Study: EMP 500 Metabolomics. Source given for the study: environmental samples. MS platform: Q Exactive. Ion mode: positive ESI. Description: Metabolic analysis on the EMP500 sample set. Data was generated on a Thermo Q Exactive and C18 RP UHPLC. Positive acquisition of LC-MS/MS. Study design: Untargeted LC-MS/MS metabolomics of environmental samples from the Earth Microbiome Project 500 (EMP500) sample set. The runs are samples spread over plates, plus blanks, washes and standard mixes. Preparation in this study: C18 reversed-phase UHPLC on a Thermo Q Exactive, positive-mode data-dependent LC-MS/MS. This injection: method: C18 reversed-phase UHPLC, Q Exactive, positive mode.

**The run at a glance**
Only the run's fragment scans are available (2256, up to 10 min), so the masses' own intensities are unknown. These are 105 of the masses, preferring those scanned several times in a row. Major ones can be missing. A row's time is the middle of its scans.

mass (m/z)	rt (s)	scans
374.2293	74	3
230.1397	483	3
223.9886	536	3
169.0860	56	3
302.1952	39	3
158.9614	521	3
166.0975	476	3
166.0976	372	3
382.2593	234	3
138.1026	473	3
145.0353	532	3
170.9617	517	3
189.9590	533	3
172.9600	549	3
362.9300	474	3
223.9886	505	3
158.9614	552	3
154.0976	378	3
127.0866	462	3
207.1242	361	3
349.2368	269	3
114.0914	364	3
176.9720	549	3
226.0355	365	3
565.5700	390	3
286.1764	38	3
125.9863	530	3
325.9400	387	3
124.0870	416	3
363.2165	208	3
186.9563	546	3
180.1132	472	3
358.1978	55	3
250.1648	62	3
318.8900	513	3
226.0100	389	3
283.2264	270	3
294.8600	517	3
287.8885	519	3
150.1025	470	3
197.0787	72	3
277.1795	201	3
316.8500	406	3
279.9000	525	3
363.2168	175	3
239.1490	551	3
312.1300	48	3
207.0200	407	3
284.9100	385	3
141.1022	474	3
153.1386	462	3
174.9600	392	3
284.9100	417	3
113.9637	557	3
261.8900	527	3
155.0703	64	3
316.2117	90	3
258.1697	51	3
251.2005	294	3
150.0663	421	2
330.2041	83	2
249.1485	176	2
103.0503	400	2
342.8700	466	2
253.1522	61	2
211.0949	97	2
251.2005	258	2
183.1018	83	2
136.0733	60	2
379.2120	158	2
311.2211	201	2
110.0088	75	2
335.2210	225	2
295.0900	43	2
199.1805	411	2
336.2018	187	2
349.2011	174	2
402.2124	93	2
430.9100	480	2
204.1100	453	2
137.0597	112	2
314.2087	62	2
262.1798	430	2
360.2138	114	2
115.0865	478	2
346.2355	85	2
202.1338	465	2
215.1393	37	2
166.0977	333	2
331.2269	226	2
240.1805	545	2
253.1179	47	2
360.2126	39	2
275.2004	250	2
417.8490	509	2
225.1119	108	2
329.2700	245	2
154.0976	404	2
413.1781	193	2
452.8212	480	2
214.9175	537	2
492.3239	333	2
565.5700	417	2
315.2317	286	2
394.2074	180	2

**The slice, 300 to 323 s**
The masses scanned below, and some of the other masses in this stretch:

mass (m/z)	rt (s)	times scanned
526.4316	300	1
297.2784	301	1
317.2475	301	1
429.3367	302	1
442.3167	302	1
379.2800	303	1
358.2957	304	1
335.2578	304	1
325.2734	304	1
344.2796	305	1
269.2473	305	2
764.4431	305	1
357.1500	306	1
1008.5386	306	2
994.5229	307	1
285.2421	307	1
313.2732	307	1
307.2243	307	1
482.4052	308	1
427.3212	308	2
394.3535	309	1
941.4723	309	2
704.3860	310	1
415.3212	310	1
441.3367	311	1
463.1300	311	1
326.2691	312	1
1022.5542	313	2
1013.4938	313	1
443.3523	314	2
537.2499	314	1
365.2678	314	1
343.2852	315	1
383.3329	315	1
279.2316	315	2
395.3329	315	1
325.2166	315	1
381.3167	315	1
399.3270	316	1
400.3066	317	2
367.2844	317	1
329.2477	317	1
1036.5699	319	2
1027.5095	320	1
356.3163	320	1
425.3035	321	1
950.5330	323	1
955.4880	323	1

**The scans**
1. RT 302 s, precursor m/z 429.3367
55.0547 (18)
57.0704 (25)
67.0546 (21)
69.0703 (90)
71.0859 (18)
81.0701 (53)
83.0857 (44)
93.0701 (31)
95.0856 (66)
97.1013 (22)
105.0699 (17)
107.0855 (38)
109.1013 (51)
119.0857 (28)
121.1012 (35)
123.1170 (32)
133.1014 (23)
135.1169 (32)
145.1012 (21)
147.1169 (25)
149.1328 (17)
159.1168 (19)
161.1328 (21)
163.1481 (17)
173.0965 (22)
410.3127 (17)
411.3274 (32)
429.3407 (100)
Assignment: Neutral formula C28H44O3 ([M+H]+); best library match Ergosterol peroxide, SMILES CC(C)C(C)C=CC(C)C1CCC2C1(C)CCC1C23C=CC2(CC(O)CCC12C)OO3.
Peak formulas, by exact mass: 429.3407 C28H45O3+ precursor; 411.3274 C28H43O2+ (loss of H2O); 173.0965 C12H13O+; 163.1481 C12H19+; 161.1328 C12H17+; 159.1168 C12H15+; 149.1328 C11H17+; 147.1169 C11H15+; 145.1012 C11H13+; 135.1169 C10H15+; 133.1014 C10H13+; 123.1170 C9H15+; 121.1012 C9H13+; 119.0857 C9H11+; 109.1013 C8H13+; 107.0855 C8H11+; 105.0699 C8H9+; 97.1013 C7H13+; 95.0856 C7H11+; 93.0701 C7H9+; 83.0857 C6H11+; 81.0701 C6H9+; 69.0703 C5H9+; 67.0546 C5H7+; 57.0704 C4H9+; 55.0547 C4H7+

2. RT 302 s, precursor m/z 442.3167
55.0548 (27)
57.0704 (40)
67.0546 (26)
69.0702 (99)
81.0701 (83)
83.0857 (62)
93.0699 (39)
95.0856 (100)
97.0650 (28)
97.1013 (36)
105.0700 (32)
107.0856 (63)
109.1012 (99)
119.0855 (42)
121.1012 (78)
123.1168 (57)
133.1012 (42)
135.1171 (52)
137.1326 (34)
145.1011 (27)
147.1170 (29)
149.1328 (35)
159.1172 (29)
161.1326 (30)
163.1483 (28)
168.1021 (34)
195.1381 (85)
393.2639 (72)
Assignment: Best ion formula, uncertain: C24H44NO6+. (p = 0.86).
Peak formulas, by exact mass: 393.2639 C23H37O5+; 195.1381 C12H19O2+; 168.1021 C9H14NO2+; 163.1483 C12H19+; 161.1326 C12H17+; 159.1172 C12H15+; 149.1328 C11H17+; 147.1170 C11H15+; 145.1011 C11H13+; 137.1326 C10H17+; 135.1171 C10H15+; 133.1012 C10H13+; 123.1168 C9H15+; 121.1012 C9H13+; 119.0855 C9H11+; 109.1012 C8H13+; 107.0856 C8H11+; 105.0700 C8H9+; 97.1013 C7H13+; 97.0650 C6H9O+; 95.0856 C7H11+; 93.0699 C7H9+; 83.0857 C6H11+; 81.0701 C6H9+; 69.0702 C5H9+; 67.0546 C5H7+; 57.0704 C4H9+; 55.0548 C4H7+

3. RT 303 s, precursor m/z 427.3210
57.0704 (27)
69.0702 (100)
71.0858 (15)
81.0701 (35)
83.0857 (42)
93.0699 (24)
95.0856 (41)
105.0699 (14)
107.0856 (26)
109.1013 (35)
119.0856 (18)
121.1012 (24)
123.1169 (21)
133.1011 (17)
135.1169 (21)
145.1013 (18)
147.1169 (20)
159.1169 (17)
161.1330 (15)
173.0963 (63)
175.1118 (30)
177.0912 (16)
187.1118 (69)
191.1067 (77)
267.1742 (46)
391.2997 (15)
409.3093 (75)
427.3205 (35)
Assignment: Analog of Ergosterol peroxide (CC(C)C(C)C=CC(C)C1CCC2C1(C)CCC1C23C=CC2(CC(O)CCC12C)OO3); mass difference -2.0157, -H2. Ion C28H43O3+, neutral C28H42O3. The link is tentative.
Peak formulas, by exact mass: 427.3205 C28H43O3+ precursor; 409.3093 C28H41O2+ (loss of H2O); 391.2997 C28H39O+ (loss of 2 H2O); 267.1742 C19H23O+ (loss of C9H20O2); 191.1067 C12H15O2+; 187.1118 C13H15O+; 175.1118 C12H15O+; 173.0963 C12H13O+; 161.1330 C12H17+; 159.1169 C12H15+; 147.1169 C11H15+; 145.1013 C11H13+; 135.1169 C10H15+; 133.1011 C10H13+; 123.1169 C9H15+; 121.1012 C9H13+; 119.0856 C9H11+; 109.1013 C8H13+; 107.0856 C8H11+; 105.0699 C8H9+; 95.0856 C7H11+; 93.0699 C7H9+; 83.0857 C6H11+; 81.0701 C6H9+; 69.0702 C5H9+; 57.0704 C4H9+

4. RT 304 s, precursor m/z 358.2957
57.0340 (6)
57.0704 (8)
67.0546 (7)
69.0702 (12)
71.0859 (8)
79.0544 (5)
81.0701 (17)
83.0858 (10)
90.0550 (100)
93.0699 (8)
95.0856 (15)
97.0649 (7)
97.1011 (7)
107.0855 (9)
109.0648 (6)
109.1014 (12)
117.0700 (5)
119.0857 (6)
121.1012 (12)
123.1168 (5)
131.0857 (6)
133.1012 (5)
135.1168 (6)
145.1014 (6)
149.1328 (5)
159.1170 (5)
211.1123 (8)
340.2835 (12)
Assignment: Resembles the [M+H]+ spectrum of Ala-C16:0 (CCCCCCCCCCCCCCCC(=O)NC(C)C(=O)O, m/z 328.2846); the precursor differs by +CH2O. So [M+H]+ of C20H39NO4. The link is tentative.
Peak formulas, by exact mass: 159.1170 C12H15+; 149.1328 C11H17+; 145.1014 C11H13+; 135.1168 C10H15+; 133.1012 C10H13+; 131.0857 C10H11+; 123.1168 C9H15+; 121.1012 C9H13+; 119.0857 C9H11+; 117.0700 C9H9+; 109.1014 C8H13+; 109.0648 C7H9O+; 107.0855 C8H11+; 97.1011 C7H13+; 97.0649 C6H9O+; 95.0856 C7H11+; 93.0699 C7H9+; 90.0550 C3H8NO2+; 83.0858 C6H11+; 81.0701 C6H9+; 79.0544 C6H7+; 71.0859 C5H11+; 69.0702 C5H9+; 67.0546 C5H7+; 57.0704 C4H9+

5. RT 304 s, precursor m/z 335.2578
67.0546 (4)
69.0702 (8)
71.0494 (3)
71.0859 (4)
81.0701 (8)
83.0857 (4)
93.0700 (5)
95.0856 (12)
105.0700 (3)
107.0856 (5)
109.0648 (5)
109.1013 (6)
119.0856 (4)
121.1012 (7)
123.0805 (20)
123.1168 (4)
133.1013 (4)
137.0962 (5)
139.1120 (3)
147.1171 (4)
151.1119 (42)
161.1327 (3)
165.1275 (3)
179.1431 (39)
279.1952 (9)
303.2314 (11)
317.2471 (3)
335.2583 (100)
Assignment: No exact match. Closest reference: FA 18:4 ([M+H]+ 277.2162), shifted by +58.0419 (+C3H6O). That gives C21H34O3 ([M+H]+). The link is tentative.
Peak formulas, by exact mass: 335.2583 C21H35O3+ precursor; 317.2471 C21H33O2+ (loss of H2O); 279.1952 C17H27O3+ (loss of C4H8); 179.1431 C12H19O+ (loss of C9H16O2); 165.1275 C11H17O+ (loss of C10H18O2); 161.1327 C12H17+ (loss of C9H18O3); 151.1119 C10H15O+ (loss of C11H20O2); 147.1171 C11H15+ (loss of C10H20O3); 139.1120 C9H15O+ (loss of C12H20O2); 137.0962 C9H13O+ (loss of C12H22O2); 133.1013 C10H13+; 123.1168 C9H15+; 123.0805 C8H11O+; 121.1012 C9H13+; 119.0856 C9H11+; 109.1013 C8H13+; 109.0648 C7H9O+; 107.0856 C8H11+; 105.0700 C8H9+; 95.0856 C7H11+; 93.0700 C7H9+; 83.0857 C6H11+; 81.0701 C6H9+; 71.0859 C5H11+; 71.0494 C4H7O+; 69.0702 C5H9+; 67.0546 C5H7+

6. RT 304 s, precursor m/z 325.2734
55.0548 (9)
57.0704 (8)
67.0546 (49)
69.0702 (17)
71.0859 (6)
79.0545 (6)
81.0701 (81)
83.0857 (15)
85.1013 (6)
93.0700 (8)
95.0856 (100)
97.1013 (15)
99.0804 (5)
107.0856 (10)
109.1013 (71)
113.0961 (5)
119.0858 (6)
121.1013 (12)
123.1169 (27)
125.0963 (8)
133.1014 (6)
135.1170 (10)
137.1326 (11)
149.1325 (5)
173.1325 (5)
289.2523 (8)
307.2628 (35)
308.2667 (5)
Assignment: The ion is C20H37O3+. (p = 1.00).
Peak formulas, by exact mass: 307.2628 C20H35O2+ (loss of H2O); 289.2523 C20H33O+ (loss of 2 H2O); 173.1325 C13H17+; 149.1325 C11H17+ (loss of C9H20O3); 137.1326 C10H17+ (loss of C10H20O3); 135.1170 C10H15+ (loss of C10H22O3); 133.1014 C10H13+; 125.0963 C8H13O+; 123.1169 C9H15+; 121.1013 C9H13+; 119.0858 C9H11+; 113.0961 C7H13O+; 109.1013 C8H13+; 107.0856 C8H11+; 99.0804 C6H11O+; 97.1013 C7H13+; 95.0856 C7H11+; 93.0700 C7H9+; 85.1013 C6H13+; 83.0857 C6H11+; 81.0701 C6H9+; 79.0545 C6H7+; 71.0859 C5H11+; 69.0702 C5H9+; 67.0546 C5H7+; 57.0704 C4H9+; 55.0548 C4H7+

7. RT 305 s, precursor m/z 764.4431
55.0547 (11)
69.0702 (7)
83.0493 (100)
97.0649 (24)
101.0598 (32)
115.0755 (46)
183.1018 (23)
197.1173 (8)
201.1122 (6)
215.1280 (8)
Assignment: Low-mass fragments fit 69.0702 C5H9+, 55.0547 C4H7+.

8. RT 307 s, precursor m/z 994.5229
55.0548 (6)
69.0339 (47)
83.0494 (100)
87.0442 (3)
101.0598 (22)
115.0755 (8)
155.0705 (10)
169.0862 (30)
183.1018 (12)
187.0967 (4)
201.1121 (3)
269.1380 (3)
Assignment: Low-mass fragments fit 69.0339 C4H5O+, 55.0548 C4H7+.

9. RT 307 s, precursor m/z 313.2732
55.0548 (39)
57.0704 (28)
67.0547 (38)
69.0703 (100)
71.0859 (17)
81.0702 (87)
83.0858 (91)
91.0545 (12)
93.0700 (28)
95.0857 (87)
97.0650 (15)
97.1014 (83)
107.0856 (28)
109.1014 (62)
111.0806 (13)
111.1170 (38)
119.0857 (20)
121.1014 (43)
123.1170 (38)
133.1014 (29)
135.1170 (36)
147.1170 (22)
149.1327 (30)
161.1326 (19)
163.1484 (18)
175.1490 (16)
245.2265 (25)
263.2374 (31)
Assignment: The ion is C19H37O3+. (p = 1.00).
Peak formulas, by exact mass: 263.2374 C18H31O+; 245.2265 C18H29+; 163.1484 C12H19+; 161.1326 C12H17+; 149.1327 C11H17+; 147.1170 C11H15+; 135.1170 C10H15+; 133.1014 C10H13+; 123.1170 C9H15+ (loss of C10H22O3); 121.1014 C9H13+; 119.0857 C9H11+; 111.1170 C8H15+; 111.0806 C7H11O+; 109.1014 C8H13+; 107.0856 C8H11+; 97.1014 C7H13+; 97.0650 C6H9O+; 95.0857 C7H11+; 93.0700 C7H9+; 91.0545 C7H7+; 83.0858 C6H11+; 81.0702 C6H9+; 71.0859 C5H11+; 69.0703 C5H9+; 67.0547 C5H7+; 57.0704 C4H9+; 55.0548 C4H7+

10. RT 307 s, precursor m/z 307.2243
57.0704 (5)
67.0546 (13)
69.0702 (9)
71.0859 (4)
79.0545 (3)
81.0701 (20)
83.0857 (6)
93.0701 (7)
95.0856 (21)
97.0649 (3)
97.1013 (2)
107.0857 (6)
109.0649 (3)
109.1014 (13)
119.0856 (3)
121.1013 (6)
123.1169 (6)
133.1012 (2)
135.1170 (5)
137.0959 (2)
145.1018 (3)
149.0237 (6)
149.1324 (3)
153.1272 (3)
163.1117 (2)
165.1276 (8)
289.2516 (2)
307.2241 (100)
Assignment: Low-mass fragments fit 123.1169 C9H15+, 109.1014 C8H13+, 107.0857 C8H11+, 97.1013 C7H13+, 95.0856 C7H11+, 93.0701 C7H9+, 83.0857 C6H11+, 81.0701 C6H9+, 79.0545 C6H7+, 71.0859 C5H11+, 69.0702 C5H9+, 67.0546 C5H7+, 57.0704 C4H9+.

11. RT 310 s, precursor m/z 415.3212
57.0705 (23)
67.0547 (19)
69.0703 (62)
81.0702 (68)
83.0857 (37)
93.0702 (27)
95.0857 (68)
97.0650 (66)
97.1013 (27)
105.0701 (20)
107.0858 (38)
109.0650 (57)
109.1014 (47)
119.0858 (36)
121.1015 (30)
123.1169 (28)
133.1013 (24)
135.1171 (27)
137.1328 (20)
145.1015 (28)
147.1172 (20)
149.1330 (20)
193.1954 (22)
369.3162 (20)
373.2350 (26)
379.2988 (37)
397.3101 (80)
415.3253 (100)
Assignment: Level 3: related to the [M+H-H2O]+ ion of cholestan-6-oxo-3,5-diol (LMST01010126), CC(C)CCCC(C)C1CCC2C3CC(=O)C4(O)CC(O)CCC4(C)C3CCC12C, with +O -H2 (+13.9793 Da). Ion formula C27H43O3+. The link is tentative.
Peak formulas, by exact mass: 415.3253 C27H43O3+ precursor; 397.3101 C27H41O2+ (loss of H2O); 379.2988 C27H39O+ (loss of 2 H2O); 149.1330 C11H17+; 147.1172 C11H15+; 145.1015 C11H13+; 135.1171 C10H15+; 133.1013 C10H13+; 123.1169 C9H15+; 121.1015 C9H13+; 119.0858 C9H11+; 109.1014 C8H13+; 109.0650 C7H9O+; 107.0858 C8H11+; 105.0701 C8H9+; 97.1013 C7H13+; 97.0650 C6H9O+; 95.0857 C7H11+; 93.0702 C7H9+; 83.0857 C6H11+; 81.0702 C6H9+; 69.0703 C5H9+; 67.0547 C5H7+; 57.0705 C4H9+

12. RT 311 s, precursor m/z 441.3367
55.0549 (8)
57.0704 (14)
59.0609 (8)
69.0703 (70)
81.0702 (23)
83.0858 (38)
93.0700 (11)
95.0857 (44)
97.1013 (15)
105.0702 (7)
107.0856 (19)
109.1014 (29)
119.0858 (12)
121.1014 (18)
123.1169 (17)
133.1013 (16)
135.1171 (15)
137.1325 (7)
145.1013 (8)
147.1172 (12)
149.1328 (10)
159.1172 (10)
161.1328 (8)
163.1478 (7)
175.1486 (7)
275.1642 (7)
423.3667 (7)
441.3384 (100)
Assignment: Level 3: related to the [M+H-H2O]+ ion of enoxolone, CC1(C(=O)O)CCC2(C)CCC3(C)C(=CC(=O)C4C5(C)CCC(O)C(C)(C)C5CCC43C)C2C1, with -C (-12.0000 Da). That gives C29H45O3+. The scaffold is a hypothesis.
Peak formulas, by exact mass: 441.3384 C29H45O3+ precursor; 175.1486 C13H19+; 163.1478 C12H19+; 161.1328 C12H17+; 159.1172 C12H15+; 149.1328 C11H17+; 147.1172 C11H15+; 145.1013 C11H13+; 137.1325 C10H17+; 135.1171 C10H15+; 133.1013 C10H13+; 123.1169 C9H15+; 121.1014 C9H13+; 119.0858 C9H11+; 109.1014 C8H13+; 107.0856 C8H11+; 105.0702 C8H9+; 97.1013 C7H13+; 95.0857 C7H11+; 93.0700 C7H9+; 83.0858 C6H11+; 81.0702 C6H9+; 69.0703 C5H9+; 57.0704 C4H9+; 55.0549 C4H7+

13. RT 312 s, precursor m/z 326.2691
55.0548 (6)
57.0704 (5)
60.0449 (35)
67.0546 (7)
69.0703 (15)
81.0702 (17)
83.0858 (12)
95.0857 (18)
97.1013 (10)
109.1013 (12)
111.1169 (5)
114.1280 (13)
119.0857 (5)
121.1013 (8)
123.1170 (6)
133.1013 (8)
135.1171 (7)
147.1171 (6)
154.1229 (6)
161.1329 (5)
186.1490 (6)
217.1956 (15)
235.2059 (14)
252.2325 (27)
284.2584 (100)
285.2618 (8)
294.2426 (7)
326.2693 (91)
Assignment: The ion is C19H36NO3+. (p = 0.98).
Peak formulas, by exact mass: 326.2693 C19H36NO3+ precursor; 294.2426 C18H32NO2+ (loss of CH4O); 284.2584 C17H34NO2+ (loss of C2H2O); 252.2325 C16H30NO+ (loss of C3H6O2); 235.2059 C16H27O+ (loss of C3H9NO2); 217.1956 C16H25+; 186.1490 C10H20NO2+ (loss of C9H16O); 161.1329 C12H17+; 154.1229 C9H16NO+ (loss of C10H20O2); 147.1171 C11H15+; 135.1171 C10H15+ (loss of C9H21NO3); 133.1013 C10H13+; 123.1170 C9H15+; 121.1013 C9H13+; 119.0857 C9H11+; 114.1280 C7H16N+; 111.1169 C8H15+; 109.1013 C8H13+; 97.1013 C7H13+; 95.0857 C7H11+; 83.0858 C6H11+; 81.0702 C6H9+; 69.0703 C5H9+; 67.0546 C5H7+; 60.0449 C2H6NO+; 57.0704 C4H9+; 55.0548 C4H7+

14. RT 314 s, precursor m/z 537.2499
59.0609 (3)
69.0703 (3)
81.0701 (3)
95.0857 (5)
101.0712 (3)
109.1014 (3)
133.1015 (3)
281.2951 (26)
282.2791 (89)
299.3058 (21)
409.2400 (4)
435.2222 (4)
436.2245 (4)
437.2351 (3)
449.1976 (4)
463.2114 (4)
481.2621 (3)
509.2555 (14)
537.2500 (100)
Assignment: Losses from the precursor: CO to 509.2555. Low-mass fragments fit 95.0857 C7H11+.

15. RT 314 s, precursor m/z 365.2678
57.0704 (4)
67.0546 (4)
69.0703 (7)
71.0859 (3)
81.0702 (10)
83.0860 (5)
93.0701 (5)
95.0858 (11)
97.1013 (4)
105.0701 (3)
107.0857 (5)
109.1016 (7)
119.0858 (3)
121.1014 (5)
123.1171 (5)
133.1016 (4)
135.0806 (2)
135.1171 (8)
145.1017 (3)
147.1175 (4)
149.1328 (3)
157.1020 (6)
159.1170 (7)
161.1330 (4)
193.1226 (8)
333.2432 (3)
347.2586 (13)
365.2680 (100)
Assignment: Level 3: related to FA 20:3, with +C2H2O2 (+58.0055 Da). So [M+H]+ of C22H36O4. The link is tentative.
Peak formulas, by exact mass: 365.2680 C22H37O4+ precursor; 347.2586 C22H35O3+ (loss of H2O); 193.1226 C12H17O2+ (loss of C10H20O2); 159.1170 C12H15+; 149.1328 C11H17+; 147.1175 C11H15+; 145.1017 C11H13+; 135.1171 C10H15+; 135.0806 C9H11O+; 133.1016 C10H13+; 123.1171 C9H15+; 121.1014 C9H13+; 119.0858 C9H11+; 109.1016 C8H13+; 107.0857 C8H11+; 105.0701 C8H9+; 97.1013 C7H13+; 95.0858 C7H11+; 93.0701 C7H9+; 83.0860 C6H11+; 81.0702 C6H9+; 71.0859 C5H11+; 69.0703 C5H9+; 67.0546 C5H7+; 57.0704 C4H9+

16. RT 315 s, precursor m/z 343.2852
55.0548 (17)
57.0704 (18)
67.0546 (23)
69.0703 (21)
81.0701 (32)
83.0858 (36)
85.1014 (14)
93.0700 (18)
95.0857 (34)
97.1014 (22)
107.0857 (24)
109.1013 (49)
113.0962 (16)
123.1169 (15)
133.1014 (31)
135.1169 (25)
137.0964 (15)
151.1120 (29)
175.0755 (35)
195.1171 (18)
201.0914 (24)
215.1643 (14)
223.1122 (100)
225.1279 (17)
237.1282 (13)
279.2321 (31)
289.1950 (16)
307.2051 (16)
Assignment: Best ion formula, uncertain: C20H39O4+. (p = 0.62).
Peak formulas, by exact mass: 279.2321 C18H31O2+; 215.1643 C12H23O3+ (loss of C8H16O); 151.1120 C10H15O+; 137.0964 C9H13O+; 135.1169 C10H15+; 133.1014 C10H13+; 123.1169 C9H15+; 113.0962 C7H13O+; 109.1013 C8H13+; 107.0857 C8H11+; 97.1014 C7H13+; 95.0857 C7H11+; 93.0700 C7H9+; 85.1014 C6H13+; 83.0858 C6H11+; 81.0701 C6H9+; 69.0703 C5H9+; 67.0546 C5H7+; 57.0704 C4H9+; 55.0548 C4H7+

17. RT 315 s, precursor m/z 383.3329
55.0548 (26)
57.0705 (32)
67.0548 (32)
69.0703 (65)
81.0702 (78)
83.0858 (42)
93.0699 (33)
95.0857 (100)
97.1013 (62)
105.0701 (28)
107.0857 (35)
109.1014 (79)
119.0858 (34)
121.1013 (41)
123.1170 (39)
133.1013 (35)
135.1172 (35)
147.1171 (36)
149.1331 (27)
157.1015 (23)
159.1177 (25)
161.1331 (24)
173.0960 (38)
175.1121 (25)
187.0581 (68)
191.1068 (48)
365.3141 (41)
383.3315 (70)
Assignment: Best ion formula, uncertain: C27H43O+. (p = 0.86). Class: Steroids and steroid derivatives.
Peak formulas, by exact mass: 383.3315 C27H43O+ precursor; 175.1121 C12H15O+; 173.0960 C12H13O+; 161.1331 C12H17+; 159.1177 C12H15+; 157.1015 C12H13+; 149.1331 C11H17+; 147.1171 C11H15+; 135.1172 C10H15+; 133.1013 C10H13+; 123.1170 C9H15+; 121.1013 C9H13+; 119.0858 C9H11+; 109.1014 C8H13+; 107.0857 C8H11+; 105.0701 C8H9+; 97.1013 C7H13+; 95.0857 C7H11+; 93.0699 C7H9+; 83.0858 C6H11+; 81.0702 C6H9+; 69.0703 C5H9+; 67.0548 C5H7+; 57.0705 C4H9+; 55.0548 C4H7+

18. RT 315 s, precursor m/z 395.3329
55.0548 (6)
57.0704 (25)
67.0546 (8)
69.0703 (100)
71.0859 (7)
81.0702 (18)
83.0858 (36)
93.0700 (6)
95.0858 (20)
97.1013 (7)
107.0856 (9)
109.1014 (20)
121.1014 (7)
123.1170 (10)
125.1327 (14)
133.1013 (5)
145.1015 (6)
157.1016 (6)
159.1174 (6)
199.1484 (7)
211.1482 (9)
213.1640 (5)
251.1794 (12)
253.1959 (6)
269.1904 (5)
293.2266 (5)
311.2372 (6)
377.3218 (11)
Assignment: C28H43O+; most likely C28H42O as [M+H]+. No structure assigned. (p = 0.75).
Structure candidates, most likely first: CC(C)C(C)C=CC(C)C1CC=C2C3=C(CCC21C)C1(C)CCC(O)CC1=CC3 as [M+H]+: 18%; Cerevisterol, CC(C)C(C)C=CC(C)C1CCC2C3=CC(O)C4(O)CC(O)CCC4(C)C3CCC21C as [M+H-2H2O]+: 14%; none of these: 68%
Peak formulas, by exact mass: 377.3218 C28H41+ (loss of H2O); 311.2372 C22H31O+ (loss of C6H12); 293.2266 C22H29+ (loss of C6H14O); 269.1904 C19H25O+ (loss of C9H18); 253.1959 C19H25+ (loss of C9H18O); 251.1794 C19H23+ (loss of C9H20O); 213.1640 C16H21+ (loss of C12H22O); 211.1482 C16H19+ (loss of C12H24O); 199.1484 C15H19+ (loss of C13H24O); 159.1174 C12H15+; 157.1016 C12H13+; 145.1015 C11H13+; 133.1013 C10H13+; 125.1327 C9H17+; 123.1170 C9H15+; 121.1014 C9H13+; 109.1014 C8H13+; 107.0856 C8H11+; 97.1013 C7H13+; 95.0858 C7H11+; 93.0700 C7H9+; 83.0858 C6H11+; 81.0702 C6H9+; 71.0859 C5H11+; 69.0703 C5H9+; 67.0546 C5H7+; 57.0704 C4H9+; 55.0548 C4H7+

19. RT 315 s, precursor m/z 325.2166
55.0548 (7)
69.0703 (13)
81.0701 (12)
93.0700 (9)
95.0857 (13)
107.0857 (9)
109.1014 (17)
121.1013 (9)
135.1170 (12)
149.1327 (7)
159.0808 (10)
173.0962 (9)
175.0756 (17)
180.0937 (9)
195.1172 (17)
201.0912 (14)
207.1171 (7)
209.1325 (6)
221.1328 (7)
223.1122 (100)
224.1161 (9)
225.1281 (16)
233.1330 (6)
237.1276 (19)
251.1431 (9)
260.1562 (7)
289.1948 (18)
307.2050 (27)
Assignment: The ion is C22H29O2+. (p = 0.99).
Peak formulas, by exact mass: 307.2050 C22H27O+ (loss of H2O); 289.1948 C22H25+ (loss of 2 H2O); 251.1431 C18H19O+ (loss of C4H10O); 237.1276 C17H17O+ (loss of C5H12O); 225.1281 C16H17O+ (loss of C6H12O); 223.1122 C16H15O+ (loss of C6H14O); 221.1328 C17H17+ (loss of C5H12O2); 209.1325 C16H17+ (loss of C6H12O2); 207.1171 C16H15+ (loss of C6H14O2); 201.0912 C13H13O2+ (loss of C9H16); 195.1172 C15H15+ (loss of C7H14O2); 175.0756 C11H11O2+ (loss of C11H18); 173.0962 C12H13O+ (loss of C10H16O); 159.0808 C11H11O+ (loss of C11H18O); 149.1327 C11H17+ (loss of C11H12O2); 135.1170 C10H15+ (loss of C12H14O2); 121.1013 C9H13+; 109.1014 C8H13+; 107.0857 C8H11+; 95.0857 C7H11+; 93.0700 C7H9+; 81.0701 C6H9+; 69.0703 C5H9+; 55.0548 C4H7+

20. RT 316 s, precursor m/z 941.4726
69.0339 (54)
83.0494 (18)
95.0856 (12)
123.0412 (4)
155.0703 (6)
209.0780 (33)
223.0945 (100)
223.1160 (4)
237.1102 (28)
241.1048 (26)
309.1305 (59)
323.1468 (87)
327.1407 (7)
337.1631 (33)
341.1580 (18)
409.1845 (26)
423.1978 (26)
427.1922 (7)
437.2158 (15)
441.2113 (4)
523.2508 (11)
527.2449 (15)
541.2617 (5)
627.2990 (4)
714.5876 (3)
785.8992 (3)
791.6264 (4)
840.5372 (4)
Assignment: Low-mass fragments fit 95.0856 C7H11+, 69.0339 C4H5O+.

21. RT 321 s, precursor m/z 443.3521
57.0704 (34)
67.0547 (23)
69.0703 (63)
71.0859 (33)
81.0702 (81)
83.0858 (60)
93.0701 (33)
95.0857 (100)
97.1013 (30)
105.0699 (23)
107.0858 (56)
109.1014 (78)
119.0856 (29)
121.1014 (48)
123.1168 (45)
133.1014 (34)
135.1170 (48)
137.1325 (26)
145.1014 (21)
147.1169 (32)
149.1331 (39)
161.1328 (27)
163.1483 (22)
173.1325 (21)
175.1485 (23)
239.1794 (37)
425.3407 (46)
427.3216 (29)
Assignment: The ion is C29H47O3+. (p = 1.00).
Peak formulas, by exact mass: 427.3216 C28H43O3+ (loss of CH4); 425.3407 C29H45O2+ (loss of H2O); 239.1794 C18H23+; 175.1485 C13H19+; 173.1325 C13H17+; 163.1483 C12H19+; 161.1328 C12H17+; 149.1331 C11H17+; 147.1169 C11H15+; 145.1014 C11H13+; 137.1325 C10H17+; 135.1170 C10H15+; 133.1014 C10H13+; 123.1168 C9H15+; 121.1014 C9H13+; 119.0856 C9H11+; 109.1014 C8H13+; 107.0858 C8H11+; 105.0699 C8H9+; 97.1013 C7H13+; 95.0857 C7H11+; 93.0701 C7H9+; 83.0858 C6H11+; 81.0702 C6H9+; 71.0859 C5H11+; 69.0703 C5H9+; 67.0547 C5H7+; 57.0704 C4H9+

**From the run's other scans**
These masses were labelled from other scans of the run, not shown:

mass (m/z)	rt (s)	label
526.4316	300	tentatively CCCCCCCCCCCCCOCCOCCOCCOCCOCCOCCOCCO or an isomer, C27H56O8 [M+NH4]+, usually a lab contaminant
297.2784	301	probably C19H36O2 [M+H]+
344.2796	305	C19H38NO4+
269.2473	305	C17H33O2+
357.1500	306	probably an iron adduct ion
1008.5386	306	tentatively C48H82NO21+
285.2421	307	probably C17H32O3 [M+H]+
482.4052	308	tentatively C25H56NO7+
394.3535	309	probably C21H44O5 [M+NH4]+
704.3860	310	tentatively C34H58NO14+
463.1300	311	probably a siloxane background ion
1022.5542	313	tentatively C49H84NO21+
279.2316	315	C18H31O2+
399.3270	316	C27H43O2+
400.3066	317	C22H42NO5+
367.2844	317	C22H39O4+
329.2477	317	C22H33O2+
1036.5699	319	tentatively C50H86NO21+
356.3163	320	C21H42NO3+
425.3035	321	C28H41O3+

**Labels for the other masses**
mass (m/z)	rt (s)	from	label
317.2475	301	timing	probably [M+H-H2O]+ of the molecule that gives 335.2578 (C21H34O3)
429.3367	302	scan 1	putatively Ergosterol peroxide, C28H44O3 [M+H]+
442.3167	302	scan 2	tentatively C24H44NO6+
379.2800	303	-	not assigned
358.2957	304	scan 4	probably C20H39NO4 [M+H]+
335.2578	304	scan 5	probably C21H34O3 [M+H]+
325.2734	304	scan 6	C20H37O3+
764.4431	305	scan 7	not assigned
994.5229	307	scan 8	not assigned
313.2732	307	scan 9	C19H37O3+
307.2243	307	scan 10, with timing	probably [M+Na]+ of the molecule that gives 285.2421 (C17H32O3)
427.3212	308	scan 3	C28H43O3+
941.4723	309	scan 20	not assigned
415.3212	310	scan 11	C27H43O3+
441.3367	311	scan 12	C29H45O3+
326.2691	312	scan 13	C19H36NO3+
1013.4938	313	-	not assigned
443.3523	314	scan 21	C29H47O3+
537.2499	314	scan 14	not assigned
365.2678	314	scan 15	probably C22H36O4 [M+H]+
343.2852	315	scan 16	tentatively C20H39O4+
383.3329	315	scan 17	tentatively C27H43O+
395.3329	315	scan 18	probably C28H42O [M+H]+
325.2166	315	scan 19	C22H29O2+
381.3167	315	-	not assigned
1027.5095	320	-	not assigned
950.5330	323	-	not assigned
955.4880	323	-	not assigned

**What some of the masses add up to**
- At 304 s, 2 masses probably come from one molecule, C21H34O3: 335.2578 [M+H]+ and 317.2475 [M+H-H2O]+.
- At 307 s, 2 masses probably come from one molecule, C17H32O3: 285.2421 [M+H]+ and 307.2243 [M+Na]+.